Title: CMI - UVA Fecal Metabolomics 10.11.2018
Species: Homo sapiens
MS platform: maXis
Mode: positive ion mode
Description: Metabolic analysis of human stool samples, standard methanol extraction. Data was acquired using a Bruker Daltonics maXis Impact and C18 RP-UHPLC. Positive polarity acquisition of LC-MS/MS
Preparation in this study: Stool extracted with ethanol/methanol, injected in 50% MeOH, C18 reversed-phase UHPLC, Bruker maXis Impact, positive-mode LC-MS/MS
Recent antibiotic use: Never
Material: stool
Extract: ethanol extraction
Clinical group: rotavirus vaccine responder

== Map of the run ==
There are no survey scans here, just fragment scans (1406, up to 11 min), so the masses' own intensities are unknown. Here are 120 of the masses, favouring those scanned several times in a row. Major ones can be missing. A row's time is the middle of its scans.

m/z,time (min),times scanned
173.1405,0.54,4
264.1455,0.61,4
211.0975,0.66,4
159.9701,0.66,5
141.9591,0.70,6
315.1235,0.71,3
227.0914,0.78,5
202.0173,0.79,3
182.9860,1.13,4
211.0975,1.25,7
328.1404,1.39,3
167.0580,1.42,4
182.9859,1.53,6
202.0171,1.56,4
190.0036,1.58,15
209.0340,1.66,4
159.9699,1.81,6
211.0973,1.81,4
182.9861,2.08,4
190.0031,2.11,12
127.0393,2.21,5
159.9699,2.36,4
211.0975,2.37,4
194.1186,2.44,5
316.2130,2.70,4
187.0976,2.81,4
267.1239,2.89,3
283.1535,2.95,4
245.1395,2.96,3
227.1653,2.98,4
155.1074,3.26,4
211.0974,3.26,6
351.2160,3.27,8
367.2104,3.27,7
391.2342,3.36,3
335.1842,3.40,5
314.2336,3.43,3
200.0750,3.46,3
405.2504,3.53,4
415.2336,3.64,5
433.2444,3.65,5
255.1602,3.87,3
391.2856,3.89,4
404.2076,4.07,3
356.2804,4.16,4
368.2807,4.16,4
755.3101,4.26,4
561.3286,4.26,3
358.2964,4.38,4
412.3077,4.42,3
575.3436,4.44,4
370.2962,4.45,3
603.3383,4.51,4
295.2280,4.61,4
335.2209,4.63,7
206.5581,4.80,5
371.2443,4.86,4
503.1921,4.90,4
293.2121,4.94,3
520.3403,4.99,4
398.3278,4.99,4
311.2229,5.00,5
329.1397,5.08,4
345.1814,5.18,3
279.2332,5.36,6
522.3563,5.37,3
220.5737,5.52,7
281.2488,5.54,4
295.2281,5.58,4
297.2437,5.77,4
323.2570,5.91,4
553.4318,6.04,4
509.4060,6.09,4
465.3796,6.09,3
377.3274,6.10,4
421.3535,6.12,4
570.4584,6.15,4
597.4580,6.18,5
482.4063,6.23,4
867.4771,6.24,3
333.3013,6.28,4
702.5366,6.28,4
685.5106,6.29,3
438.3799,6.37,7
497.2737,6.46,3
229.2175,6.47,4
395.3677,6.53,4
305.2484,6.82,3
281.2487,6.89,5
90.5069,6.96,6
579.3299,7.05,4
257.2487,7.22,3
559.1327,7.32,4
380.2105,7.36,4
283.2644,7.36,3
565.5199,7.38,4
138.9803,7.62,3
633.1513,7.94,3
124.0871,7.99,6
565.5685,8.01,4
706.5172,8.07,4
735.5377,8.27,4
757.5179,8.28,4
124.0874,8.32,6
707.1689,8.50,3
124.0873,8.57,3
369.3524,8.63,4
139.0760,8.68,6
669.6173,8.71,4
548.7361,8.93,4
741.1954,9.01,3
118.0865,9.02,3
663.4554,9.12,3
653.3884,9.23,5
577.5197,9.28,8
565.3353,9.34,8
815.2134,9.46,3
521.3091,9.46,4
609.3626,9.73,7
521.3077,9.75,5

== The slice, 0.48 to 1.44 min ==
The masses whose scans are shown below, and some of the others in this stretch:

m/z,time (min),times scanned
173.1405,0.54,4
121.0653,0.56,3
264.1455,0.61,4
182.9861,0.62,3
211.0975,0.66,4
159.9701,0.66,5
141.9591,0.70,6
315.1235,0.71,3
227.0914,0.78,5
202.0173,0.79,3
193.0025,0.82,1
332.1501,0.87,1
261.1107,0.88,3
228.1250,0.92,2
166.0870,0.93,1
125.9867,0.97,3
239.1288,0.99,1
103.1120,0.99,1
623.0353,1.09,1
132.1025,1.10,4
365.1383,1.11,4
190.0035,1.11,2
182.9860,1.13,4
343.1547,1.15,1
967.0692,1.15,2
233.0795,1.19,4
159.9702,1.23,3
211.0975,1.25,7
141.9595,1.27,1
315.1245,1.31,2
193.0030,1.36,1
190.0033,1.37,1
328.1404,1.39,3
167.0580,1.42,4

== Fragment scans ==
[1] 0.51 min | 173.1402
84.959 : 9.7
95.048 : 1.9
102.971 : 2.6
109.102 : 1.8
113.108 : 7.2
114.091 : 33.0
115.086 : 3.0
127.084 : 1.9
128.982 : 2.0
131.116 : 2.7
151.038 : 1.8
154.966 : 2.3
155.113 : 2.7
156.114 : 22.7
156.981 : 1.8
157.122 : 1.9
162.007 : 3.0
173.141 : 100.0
C7H17N4O+; most likely C7H16N4O as [M+H]+. No structure assigned.
Peak formulas, by exact mass: m/z 113.108 C6H13N2+ loss of CH4N2O; m/z 114.091 C6H12NO+ loss of CH5N3; m/z 156.114 C7H14N3O+ loss of NH3; m/z 173.141 precursor
Possible structures for C7H16N4O [M+H]+ (probability): 20% Acetylagmatine, CC(=O)NCCCCNC(=N)N; 80% none of these

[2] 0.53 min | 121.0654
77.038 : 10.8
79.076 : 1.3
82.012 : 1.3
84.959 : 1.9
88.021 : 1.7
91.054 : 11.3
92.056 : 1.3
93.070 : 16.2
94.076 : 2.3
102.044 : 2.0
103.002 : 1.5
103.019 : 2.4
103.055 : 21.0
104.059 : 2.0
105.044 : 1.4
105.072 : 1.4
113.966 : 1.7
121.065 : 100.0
Composition C8H9O+; not identified further. This scan alone may not settle the call.
Peak formulas, by exact mass: m/z 91.054 C7H7+ loss of CH2O; m/z 93.070 C7H9+ loss of CO; m/z 103.055 C8H7+ loss of H2O; m/z 121.065 precursor

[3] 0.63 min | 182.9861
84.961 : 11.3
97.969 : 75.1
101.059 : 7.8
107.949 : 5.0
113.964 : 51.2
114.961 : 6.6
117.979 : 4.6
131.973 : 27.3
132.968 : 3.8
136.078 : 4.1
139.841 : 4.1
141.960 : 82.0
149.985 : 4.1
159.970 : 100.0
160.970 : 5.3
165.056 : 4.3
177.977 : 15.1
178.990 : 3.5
Likely inorganic or metal-containing ion.

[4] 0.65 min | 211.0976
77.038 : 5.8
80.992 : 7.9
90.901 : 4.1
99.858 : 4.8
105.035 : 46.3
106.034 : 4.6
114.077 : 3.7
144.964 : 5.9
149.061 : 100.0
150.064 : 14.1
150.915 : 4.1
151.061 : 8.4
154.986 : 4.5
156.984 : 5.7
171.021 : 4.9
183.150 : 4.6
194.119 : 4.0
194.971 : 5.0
Likely 2-(2-Hydroxyethoxy)ethyl benzoate, O=C(OCCOCCO)c1ccccc1 (C11H14O4, [M+H]+). Class: Benzene and substituted derivatives. This scan alone may not settle the call.
Peak formulas, by exact mass: m/z 77.038 C6H5+ phenyl; m/z 105.035 C7H5O+ benzoyl; m/z 149.061 C9H9O2+ (piece *CCOC(=O)c1ccccc1)
Possible structures for C11H14O4 [M+H]+ (probability): 77% 2-(2-Hydroxyethoxy)ethyl benzoate, O=C(OCCOCCO)c1ccccc1; 23% none of these

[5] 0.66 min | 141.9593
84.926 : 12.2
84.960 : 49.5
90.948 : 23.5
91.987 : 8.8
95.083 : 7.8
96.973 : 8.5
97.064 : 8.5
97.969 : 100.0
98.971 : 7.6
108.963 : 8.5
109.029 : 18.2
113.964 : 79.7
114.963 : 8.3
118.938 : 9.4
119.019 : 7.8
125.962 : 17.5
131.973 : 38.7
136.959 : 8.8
Likely inorganic or metal-containing ion.

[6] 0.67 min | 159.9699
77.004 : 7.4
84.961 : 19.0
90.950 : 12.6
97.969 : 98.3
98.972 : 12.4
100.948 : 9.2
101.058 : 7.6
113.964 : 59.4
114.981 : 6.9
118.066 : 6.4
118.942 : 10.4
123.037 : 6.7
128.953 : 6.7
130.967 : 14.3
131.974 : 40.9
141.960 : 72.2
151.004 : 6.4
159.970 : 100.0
Likely inorganic or metal-containing ion.

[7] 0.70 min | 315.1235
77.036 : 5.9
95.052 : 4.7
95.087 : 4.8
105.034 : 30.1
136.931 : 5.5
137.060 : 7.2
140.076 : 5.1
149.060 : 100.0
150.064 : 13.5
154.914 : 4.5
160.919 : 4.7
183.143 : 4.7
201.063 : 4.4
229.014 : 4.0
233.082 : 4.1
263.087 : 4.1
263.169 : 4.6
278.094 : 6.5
[M+H]+ of C18H18O5; best candidate, uncertain: Diethylene glycol dibenzoate, O=C(OCCOCCOC(=O)c1ccccc1)c1ccccc1. This scan alone may not settle the call.
Peak formulas, by exact mass: m/z 95.087 C7H11+; m/z 105.034 C7H5O+; m/z 137.060 C8H9O2+ loss of C10H10O3; m/z 149.060 C9H9O2+ loss of C9H10O3; m/z 233.082 C13H13O4+ loss of C5H6O
Possible structures for C18H18O5 [M+H]+ (probability): 56% Diethylene glycol dibenzoate, O=C(OCCOCCOC(=O)c1ccccc1)c1ccccc1; 6% 2,2'-[Oxybis(2,1-ethanediyloxy)]dibenzaldehyde, O=Cc1ccccc1OCCOCCOc1ccccc1C=O; 38% none of these

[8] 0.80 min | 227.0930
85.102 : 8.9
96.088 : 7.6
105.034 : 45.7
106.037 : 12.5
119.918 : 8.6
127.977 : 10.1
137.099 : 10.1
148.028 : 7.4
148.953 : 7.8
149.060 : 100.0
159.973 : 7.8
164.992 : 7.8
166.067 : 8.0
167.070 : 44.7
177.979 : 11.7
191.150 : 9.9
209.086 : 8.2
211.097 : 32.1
Ion formula probably C11H15O5+.
Peak formulas, by exact mass: m/z 105.034 C7H5O+ loss of C4H10O4; m/z 149.060 C9H9O2+ loss of C2H6O3; m/z 167.070 C9H11O3+ loss of C2H4O2

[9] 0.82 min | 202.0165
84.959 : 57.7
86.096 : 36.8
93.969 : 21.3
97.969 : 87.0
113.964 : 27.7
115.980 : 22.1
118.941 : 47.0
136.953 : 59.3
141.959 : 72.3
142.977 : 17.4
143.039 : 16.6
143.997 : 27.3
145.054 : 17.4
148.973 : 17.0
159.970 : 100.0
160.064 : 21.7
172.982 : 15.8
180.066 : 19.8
Losses from the precursor: C3H6 to 159.970.

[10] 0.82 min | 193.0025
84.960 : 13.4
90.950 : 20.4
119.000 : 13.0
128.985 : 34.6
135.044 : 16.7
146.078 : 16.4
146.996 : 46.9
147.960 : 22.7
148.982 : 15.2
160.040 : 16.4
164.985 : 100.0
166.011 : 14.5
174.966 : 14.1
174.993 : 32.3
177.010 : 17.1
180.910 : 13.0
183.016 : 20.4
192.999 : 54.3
Losses from the precursor: H2O to 174.993, CH2O2 to 146.996.

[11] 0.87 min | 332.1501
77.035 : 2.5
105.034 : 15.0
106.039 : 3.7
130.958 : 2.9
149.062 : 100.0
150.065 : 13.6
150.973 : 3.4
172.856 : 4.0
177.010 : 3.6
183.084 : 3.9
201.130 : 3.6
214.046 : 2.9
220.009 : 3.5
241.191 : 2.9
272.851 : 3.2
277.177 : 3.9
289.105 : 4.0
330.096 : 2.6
Ion formula probably C18H22NO5+. This scan alone may not settle the call. Some main peaks are unassigned, so the spectrum may be mixed.

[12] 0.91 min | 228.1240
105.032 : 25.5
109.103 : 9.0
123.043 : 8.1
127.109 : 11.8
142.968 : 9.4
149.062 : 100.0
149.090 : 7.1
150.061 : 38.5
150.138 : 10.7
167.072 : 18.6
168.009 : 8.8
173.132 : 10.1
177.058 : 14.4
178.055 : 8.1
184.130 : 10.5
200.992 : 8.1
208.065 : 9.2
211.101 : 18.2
Ion formula probably C11H18NO4+. Some main peaks are unassigned, so the spectrum may be mixed.

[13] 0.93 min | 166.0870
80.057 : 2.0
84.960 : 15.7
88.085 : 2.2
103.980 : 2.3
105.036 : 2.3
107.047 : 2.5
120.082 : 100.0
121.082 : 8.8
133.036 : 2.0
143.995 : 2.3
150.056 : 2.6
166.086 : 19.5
Phenylalanine, NC(Cc1ccccc1)C(=O)O; C9H11NO2, [M+H]+. No standard was run. Class: Carboxylic acids and derivatives. This scan alone may not settle the call.
Peak formulas, by exact mass: m/z 120.082 C8H10N+ phenylalanine immonium; m/z 166.086 precursor
Possible structures for C9H11NO2 [M+H]+ (probability): 92% Phenylalanine, NC(Cc1ccccc1)C(=O)O; 8% none of these

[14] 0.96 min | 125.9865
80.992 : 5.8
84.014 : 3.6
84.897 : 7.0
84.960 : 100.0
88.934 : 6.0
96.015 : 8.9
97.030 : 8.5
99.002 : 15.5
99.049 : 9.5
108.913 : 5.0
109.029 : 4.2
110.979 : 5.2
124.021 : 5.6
Likely inorganic or metal-containing ion.

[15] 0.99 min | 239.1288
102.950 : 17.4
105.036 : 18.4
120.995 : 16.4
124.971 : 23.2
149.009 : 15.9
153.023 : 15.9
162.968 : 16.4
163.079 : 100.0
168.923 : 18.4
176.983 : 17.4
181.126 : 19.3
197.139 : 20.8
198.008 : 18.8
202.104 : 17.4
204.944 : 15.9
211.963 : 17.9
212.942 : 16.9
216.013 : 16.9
Composition C13H19O4+; not identified further. This scan alone may not settle the call. Some main peaks are unassigned, so the spectrum may be mixed.

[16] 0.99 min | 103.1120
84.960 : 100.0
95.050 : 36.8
Composition C6H15O+; not identified further.

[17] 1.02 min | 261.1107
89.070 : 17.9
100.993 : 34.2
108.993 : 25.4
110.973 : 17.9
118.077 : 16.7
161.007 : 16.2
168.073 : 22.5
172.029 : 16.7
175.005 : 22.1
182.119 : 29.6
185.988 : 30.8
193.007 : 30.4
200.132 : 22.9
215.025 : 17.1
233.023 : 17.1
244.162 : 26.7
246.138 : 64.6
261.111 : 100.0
Ion formula probably C13H18NaO4+. This ion alone may not settle the call. Some main peaks are unassigned, so the spectrum may be mixed.

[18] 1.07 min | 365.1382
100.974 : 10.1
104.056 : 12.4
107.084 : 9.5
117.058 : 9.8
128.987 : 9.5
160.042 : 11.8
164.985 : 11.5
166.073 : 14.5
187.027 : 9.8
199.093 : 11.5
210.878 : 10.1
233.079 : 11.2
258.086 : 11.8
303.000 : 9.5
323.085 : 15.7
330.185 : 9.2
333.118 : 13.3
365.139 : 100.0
Composition C20H22NaO5+; not identified further. This ion alone may not settle the call.

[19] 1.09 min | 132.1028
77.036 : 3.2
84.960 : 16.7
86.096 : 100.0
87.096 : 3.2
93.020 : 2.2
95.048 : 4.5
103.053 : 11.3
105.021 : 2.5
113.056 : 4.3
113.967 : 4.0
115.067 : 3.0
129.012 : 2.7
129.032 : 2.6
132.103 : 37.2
Tentatively Leucine, CC(C)CC(N)C(=O)O or a related isomer (C6H13NO2, [M+H]+). Class: Carboxylic acids and derivatives. This scan alone may not settle the call.
Peak formulas, by exact mass: m/z 86.096 C5H12N+ loss of CH2O2; m/z 132.103 precursor

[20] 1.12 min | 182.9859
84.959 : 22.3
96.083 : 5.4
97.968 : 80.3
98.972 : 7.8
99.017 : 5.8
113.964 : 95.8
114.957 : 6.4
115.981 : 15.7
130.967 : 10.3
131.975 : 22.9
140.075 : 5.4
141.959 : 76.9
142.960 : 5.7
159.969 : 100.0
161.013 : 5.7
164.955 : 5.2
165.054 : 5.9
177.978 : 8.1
Likely inorganic or metal-containing ion.

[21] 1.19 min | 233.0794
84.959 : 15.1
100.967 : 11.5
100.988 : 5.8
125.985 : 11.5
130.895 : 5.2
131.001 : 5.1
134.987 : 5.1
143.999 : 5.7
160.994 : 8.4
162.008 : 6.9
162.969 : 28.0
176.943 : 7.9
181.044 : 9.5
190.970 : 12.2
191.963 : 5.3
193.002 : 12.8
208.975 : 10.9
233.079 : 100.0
Ion formula probably C11H14NaO4+. This ion alone may not settle the call. Some main peaks are unassigned, so the spectrum may be mixed.

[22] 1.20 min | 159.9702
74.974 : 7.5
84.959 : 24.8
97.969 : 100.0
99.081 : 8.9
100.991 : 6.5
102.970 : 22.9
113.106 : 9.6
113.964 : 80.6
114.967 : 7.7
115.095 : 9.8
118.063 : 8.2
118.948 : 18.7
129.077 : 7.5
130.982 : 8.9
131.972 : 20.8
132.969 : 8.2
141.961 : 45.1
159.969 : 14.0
Likely inorganic or metal-containing ion.

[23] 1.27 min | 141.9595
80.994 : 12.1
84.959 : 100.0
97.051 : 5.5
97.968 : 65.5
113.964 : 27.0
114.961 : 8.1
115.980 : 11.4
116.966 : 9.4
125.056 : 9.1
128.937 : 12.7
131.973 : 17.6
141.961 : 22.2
Likely inorganic or metal-containing ion.

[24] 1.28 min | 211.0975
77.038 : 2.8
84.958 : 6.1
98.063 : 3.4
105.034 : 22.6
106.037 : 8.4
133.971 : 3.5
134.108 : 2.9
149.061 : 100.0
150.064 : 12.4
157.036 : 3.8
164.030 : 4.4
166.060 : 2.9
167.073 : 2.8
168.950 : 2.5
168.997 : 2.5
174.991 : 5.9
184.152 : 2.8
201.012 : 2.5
Likely 2-(2-Hydroxyethoxy)ethyl benzoate, O=C(OCCOCCO)c1ccccc1 (C11H14O4, [M+H]+). Class: Benzene and substituted derivatives. This scan alone may not settle the call.
Peak formulas, by exact mass: m/z 105.034 C7H5O+ benzoyl; m/z 149.061 C9H9O2+ (piece *CCOC(=O)c1ccccc1)
Possible structures for C11H14O4 [M+H]+ (probability): 77% 2-(2-Hydroxyethoxy)ethyl benzoate, O=C(OCCOCCO)c1ccccc1; 23% none of these

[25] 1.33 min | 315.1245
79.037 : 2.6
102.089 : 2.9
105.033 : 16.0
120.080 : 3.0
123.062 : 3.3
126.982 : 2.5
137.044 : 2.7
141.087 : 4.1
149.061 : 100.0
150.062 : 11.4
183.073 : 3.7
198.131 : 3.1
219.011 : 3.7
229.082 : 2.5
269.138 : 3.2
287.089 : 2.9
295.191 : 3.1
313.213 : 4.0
Tentatively Diethylene glycol dibenzoate, O=C(OCCOCCOC(=O)c1ccccc1)c1ccccc1 or a related isomer (C18H18O5, [M+H]+). This scan alone may not settle the call.
Peak formulas, by exact mass: m/z 105.033 C7H5O+; m/z 149.061 C9H9O2+ loss of C9H10O3
Possible structures for C18H18O5 [M+H]+ (probability): 40% Diethylene glycol dibenzoate, O=C(OCCOCCOC(=O)c1ccccc1)c1ccccc1; 60% none of these

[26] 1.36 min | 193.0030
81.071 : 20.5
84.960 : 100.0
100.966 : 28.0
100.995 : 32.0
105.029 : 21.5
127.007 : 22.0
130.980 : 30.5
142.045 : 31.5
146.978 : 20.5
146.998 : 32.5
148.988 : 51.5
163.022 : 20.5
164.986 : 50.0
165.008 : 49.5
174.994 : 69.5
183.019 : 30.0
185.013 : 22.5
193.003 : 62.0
Losses from the precursor: H2O to 174.994, CO to 165.008, CH2O2 to 146.998.

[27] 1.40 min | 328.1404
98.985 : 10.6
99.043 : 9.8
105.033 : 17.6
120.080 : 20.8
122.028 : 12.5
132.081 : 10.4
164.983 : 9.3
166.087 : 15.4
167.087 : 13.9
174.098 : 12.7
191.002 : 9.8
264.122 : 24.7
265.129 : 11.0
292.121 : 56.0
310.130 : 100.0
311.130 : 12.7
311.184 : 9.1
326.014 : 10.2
Composition C15H22NO7+; not identified further.
Peak formulas, by exact mass: m/z 132.081 C9H10N+ loss of C6H12O7; m/z 166.087 C9H12NO2+ loss of C6H10O5; m/z 167.087 C13H11+; m/z 292.121 C15H18NO5+ loss of 2 H2O; m/z 310.130 C15H20NO6+ loss of H2O

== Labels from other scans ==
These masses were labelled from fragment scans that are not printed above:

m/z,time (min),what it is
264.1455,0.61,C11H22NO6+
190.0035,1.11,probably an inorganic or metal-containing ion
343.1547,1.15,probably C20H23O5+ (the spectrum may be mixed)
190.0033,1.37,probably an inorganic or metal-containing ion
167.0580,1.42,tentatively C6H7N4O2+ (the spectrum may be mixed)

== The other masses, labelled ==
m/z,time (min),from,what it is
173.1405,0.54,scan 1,probably C7H16N4O [M+H]+
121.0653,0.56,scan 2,probably C8H9O+
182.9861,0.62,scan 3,probably an inorganic or metal-containing ion
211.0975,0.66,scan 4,"likely 2-(2-Hydroxyethoxy)ethyl benzoate, C11H14O4 [M+H]+, usually a lab contaminant"
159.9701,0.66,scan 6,probably an inorganic or metal-containing ion
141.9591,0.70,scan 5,probably an inorganic or metal-containing ion
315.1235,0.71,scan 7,"tentatively Diethylene glycol dibenzoate, C18H18O5 [M+H]+, usually a lab contaminant"
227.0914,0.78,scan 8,tentatively C11H15O5+
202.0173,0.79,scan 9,not assigned
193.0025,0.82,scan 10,not assigned
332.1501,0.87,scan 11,tentatively C18H22NO5+ (the spectrum may be mixed)
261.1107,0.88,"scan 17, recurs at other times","tentatively C13H18NaO4+ (the spectrum may be mixed) (perhaps background, or a peak's tail)"
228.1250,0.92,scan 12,tentatively C11H18NO4+ (the spectrum may be mixed)
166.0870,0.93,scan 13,"likely Phenylalanine, C9H11NO2 [M+H]+"
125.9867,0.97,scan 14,probably an inorganic or metal-containing ion
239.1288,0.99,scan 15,probably C13H19O4+ (the spectrum may be mixed)
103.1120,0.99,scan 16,probably C6H15O+
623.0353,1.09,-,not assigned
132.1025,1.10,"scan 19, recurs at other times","tentatively Leucine or an isomer, C6H13NO2 [M+H]+ (perhaps background, or a peak's tail)"
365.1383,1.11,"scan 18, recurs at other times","probably C20H22NaO5+ (perhaps background, or a peak's tail)"
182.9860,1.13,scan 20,probably an inorganic or metal-containing ion
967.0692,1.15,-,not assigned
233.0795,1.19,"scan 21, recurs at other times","tentatively C11H14NaO4+ (the spectrum may be mixed) (perhaps background, or a peak's tail)"
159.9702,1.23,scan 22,probably an inorganic or metal-containing ion
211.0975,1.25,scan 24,"likely 2-(2-Hydroxyethoxy)ethyl benzoate, C11H14O4 [M+H]+, usually a lab contaminant"
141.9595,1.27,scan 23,probably an inorganic or metal-containing ion
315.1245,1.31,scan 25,"tentatively Diethylene glycol dibenzoate or an isomer, C18H18O5 [M+H]+, usually a lab contaminant"
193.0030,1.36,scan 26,not assigned
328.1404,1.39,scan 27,C15H22NO7+